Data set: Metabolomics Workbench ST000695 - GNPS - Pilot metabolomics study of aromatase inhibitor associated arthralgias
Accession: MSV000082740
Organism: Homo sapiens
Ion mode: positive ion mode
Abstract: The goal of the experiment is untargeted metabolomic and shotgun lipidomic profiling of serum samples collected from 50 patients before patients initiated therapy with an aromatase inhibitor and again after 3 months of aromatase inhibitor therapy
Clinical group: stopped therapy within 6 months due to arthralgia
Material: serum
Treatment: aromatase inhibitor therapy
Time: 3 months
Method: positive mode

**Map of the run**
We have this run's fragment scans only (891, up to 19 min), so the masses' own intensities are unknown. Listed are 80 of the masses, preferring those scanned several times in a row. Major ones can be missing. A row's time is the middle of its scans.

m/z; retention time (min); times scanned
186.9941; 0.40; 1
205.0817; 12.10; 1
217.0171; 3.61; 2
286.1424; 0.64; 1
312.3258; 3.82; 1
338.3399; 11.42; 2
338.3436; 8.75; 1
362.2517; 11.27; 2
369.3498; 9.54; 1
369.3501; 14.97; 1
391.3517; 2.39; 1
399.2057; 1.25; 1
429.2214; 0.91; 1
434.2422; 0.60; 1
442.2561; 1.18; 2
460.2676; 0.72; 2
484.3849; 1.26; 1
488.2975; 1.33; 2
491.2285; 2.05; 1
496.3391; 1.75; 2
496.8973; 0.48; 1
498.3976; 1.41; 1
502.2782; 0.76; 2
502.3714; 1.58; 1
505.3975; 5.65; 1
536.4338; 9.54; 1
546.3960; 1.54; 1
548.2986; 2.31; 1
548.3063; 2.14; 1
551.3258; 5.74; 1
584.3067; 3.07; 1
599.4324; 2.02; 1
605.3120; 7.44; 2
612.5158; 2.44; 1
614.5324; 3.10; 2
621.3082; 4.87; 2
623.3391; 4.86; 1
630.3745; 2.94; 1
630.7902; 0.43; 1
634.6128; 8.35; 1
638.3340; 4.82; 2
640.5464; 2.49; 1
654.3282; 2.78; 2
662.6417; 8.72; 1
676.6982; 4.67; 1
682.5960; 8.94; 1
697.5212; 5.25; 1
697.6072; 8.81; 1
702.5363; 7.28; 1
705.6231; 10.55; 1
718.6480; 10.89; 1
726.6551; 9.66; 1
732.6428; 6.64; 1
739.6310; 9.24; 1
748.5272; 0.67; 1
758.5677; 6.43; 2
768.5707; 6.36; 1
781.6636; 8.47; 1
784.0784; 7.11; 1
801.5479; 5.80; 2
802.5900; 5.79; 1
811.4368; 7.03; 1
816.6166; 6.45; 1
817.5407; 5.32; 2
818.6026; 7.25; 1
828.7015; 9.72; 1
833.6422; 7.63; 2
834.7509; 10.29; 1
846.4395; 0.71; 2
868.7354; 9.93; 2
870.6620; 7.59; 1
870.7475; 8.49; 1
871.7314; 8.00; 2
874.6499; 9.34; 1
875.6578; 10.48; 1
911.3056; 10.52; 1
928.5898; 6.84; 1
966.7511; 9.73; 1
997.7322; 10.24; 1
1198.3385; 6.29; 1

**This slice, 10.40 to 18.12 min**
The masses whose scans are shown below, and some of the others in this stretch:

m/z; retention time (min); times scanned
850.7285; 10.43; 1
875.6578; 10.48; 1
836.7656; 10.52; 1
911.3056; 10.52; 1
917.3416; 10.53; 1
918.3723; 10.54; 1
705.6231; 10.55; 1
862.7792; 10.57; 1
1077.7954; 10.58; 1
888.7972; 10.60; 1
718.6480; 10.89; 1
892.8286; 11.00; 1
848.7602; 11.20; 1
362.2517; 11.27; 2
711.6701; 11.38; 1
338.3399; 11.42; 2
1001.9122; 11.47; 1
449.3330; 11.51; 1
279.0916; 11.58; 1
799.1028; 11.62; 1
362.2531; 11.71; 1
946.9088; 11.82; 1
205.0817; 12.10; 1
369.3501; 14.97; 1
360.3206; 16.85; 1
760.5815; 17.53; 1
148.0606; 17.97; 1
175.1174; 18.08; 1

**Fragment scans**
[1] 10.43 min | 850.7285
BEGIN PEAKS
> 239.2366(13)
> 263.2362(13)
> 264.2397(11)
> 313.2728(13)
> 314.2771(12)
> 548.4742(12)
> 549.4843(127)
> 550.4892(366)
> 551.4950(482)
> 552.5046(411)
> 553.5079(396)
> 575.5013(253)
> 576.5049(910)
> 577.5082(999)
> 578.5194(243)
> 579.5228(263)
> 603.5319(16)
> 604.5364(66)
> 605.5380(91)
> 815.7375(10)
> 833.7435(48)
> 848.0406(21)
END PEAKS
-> Ion formula probably C55H96NO5+. Confidence 0.59.
Fragment ions: 578.5194 C36H68NO4+; 577.5082 C36H67NO4+•; 575.5013 C37H67O4+

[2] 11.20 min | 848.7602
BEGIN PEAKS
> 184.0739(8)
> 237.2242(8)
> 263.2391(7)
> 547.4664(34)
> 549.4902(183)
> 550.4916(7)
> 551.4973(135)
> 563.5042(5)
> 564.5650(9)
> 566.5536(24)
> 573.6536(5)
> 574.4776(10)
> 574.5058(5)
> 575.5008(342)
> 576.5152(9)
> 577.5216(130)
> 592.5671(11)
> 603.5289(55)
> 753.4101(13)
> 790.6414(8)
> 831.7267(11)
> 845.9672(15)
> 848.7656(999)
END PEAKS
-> C53H102NO6+; most likely C53H98O6 as [M+NH4]+. No structure assigned. Confidence 0.80. Likely class: Glycerolipids. This scan alone may not settle the call.
Fragment ions: 848.7656 C53H102NO6+ precursor; 577.5216 C37H69O4+; 575.5008 C37H67O4+; 566.5536 C36H72NO3+; 549.4902 C35H65O4+

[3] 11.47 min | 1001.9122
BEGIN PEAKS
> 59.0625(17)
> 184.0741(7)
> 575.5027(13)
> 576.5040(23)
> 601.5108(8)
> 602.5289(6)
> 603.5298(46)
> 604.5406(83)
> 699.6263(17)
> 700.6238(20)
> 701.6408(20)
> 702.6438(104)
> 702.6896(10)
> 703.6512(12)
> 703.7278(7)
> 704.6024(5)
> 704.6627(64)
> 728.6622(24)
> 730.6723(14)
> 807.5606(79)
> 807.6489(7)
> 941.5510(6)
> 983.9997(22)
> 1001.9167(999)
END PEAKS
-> Ion formula probably C63H121N2O6+. This ion alone may not settle the call. Confidence 0.53.
Fragment ions: 1001.9167 C63H121N2O6+ precursor; 730.6723 C47H88NO4+; 703.6512 C45H85NO4+•; 702.6438 C45H84NO4+; 700.6238 C45H82NO4+; 603.5298 C34H71N2O6+

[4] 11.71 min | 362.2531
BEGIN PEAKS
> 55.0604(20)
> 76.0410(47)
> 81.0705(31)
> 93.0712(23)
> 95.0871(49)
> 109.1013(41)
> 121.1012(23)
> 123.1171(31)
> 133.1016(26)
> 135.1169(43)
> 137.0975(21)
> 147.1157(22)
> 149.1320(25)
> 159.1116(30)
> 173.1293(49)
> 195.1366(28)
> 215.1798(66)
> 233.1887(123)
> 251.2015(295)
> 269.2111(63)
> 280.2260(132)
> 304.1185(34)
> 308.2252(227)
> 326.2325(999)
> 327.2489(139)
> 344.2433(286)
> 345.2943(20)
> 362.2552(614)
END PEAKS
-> C18H36NO6+; most likely C18H35NO6 as [M+H]+. No structure assigned. Confidence 0.98. Likely class: Carboxylic acids and derivatives.
Fragment ions: 362.2552 C18H36NO6+ precursor; 344.2433 C18H34NO5+ (H2O lost); 326.2325 C18H32NO4+ (2 H2O lost); 280.2260 C17H30NO2+; 269.2111 C16H29O3+ (C2H7NO3 lost); 251.2015 C16H27O2+; 215.1798 C16H23+; 135.1169 C10H15+; 109.1013 C8H13+
Structure candidates for C18H35NO6 [M+H]+, most likely first: O=C(O)CNC(=O)CCCCCCCC(O)C(O)CCCCCCO (in silico): 19%; something else: 81%

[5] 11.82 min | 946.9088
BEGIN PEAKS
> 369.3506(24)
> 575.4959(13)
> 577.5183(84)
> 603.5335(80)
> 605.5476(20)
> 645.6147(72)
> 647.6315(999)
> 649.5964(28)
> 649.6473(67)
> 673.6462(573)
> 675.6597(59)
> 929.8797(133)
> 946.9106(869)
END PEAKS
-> Ion formula probably C61H120NO5+.
Fragment ions: 946.9106 C61H120NO5+ precursor; 673.6462 C45H85O3+; 649.6473 C43H85O3+; 647.6315 C43H83O3+; 645.6147 C43H81O3+; 577.5183 C37H69O4+

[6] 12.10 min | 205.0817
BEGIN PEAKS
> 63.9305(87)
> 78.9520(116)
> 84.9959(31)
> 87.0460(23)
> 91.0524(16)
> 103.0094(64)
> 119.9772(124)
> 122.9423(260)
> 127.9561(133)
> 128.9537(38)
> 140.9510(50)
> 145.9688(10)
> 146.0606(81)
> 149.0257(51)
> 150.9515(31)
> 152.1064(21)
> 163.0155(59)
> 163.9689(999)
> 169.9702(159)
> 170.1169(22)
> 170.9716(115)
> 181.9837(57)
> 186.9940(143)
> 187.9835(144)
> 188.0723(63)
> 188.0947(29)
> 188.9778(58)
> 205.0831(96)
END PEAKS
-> Likely inorganic or metal-containing ion. Confidence 0.80.

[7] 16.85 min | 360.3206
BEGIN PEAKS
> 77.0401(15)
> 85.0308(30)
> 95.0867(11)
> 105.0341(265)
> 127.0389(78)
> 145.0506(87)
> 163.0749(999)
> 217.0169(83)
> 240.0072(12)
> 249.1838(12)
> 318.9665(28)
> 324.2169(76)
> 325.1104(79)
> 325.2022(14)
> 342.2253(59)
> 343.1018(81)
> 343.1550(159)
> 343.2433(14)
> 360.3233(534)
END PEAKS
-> Formula candidates: C19H42N3O3+ 0.18. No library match.

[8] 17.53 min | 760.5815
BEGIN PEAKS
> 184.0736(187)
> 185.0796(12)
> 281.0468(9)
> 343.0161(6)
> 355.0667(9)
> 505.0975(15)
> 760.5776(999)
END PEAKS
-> Level 3: PC 34:1 | C42H82NO8P | [M+H]+.
Fragment ions: 760.5776 C42H83NO8P+ precursor; 184.0736 C5H15NO4P+

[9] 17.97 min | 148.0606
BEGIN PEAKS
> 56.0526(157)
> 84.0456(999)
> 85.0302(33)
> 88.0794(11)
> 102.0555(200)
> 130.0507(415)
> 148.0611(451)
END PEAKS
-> Best structure, with high confidence: glutamic acid, NC(CCC(=O)O)C(=O)O (C5H9NO4, [M+H]+). Confidence 0.93. Likely class: Carboxylic acids and derivatives.
Fragment ions: 148.0611 C5H10NO4+ precursor; 130.0507 C5H8NO3+ (H2O lost); 102.0555 C4H8NO2+ (CH2O2 lost); 84.0456 C4H6NO+ (CH2O2 + H2O lost)
Structure candidates for C5H9NO4 [M+H]+, most likely first: glutamic acid, NC(CCC(=O)O)C(=O)O: 93%; something else: 7%

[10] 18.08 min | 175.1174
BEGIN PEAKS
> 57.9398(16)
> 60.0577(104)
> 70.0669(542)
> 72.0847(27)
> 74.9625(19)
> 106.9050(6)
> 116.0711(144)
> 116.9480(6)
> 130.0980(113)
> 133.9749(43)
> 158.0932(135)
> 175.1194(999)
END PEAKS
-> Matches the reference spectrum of Arginine. Formula C6H14N4O2, ion [M+H]+, structure O=C(O)C(N)CCCN=C(N)N. Compound class: Organic acids and derivatives > Carboxylic acids and derivatives.
Fragment ions: 175.1194 C6H15N4O2+ precursor; 158.0932 C6H12N3O2+ (NH3 lost); 130.0980 C5H12N3O+ (CH3NO lost); 116.0711 C5H10NO2+ (*CCCC(N)C(=O)O)

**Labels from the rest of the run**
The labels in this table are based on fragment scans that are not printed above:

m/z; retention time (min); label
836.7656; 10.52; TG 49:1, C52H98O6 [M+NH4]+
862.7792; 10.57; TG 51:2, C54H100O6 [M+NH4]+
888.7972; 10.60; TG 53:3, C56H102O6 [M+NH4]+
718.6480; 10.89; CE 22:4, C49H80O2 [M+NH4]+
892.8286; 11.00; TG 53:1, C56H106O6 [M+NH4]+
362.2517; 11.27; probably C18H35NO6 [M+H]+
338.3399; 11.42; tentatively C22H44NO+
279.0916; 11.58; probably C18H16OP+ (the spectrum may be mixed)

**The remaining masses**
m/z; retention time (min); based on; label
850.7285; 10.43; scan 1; tentatively C55H96NO5+
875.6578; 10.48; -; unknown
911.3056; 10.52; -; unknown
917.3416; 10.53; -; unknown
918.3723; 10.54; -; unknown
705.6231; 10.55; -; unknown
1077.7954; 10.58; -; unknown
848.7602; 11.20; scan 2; probably C53H98O6 [M+NH4]+
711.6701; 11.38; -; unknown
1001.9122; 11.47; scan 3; tentatively C63H121N2O6+
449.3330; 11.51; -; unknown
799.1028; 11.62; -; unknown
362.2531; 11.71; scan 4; probably C18H35NO6 [M+H]+
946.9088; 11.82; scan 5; tentatively C61H120NO5+
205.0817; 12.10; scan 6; probably an inorganic or metal-containing ion
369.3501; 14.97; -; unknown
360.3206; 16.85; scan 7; unknown
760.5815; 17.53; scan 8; PC 34:1, C42H82NO8P [M+H]+
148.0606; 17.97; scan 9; glutamic acid, C5H9NO4 [M+H]+
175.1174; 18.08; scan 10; putatively Arginine, C6H14N4O2 [M+H]+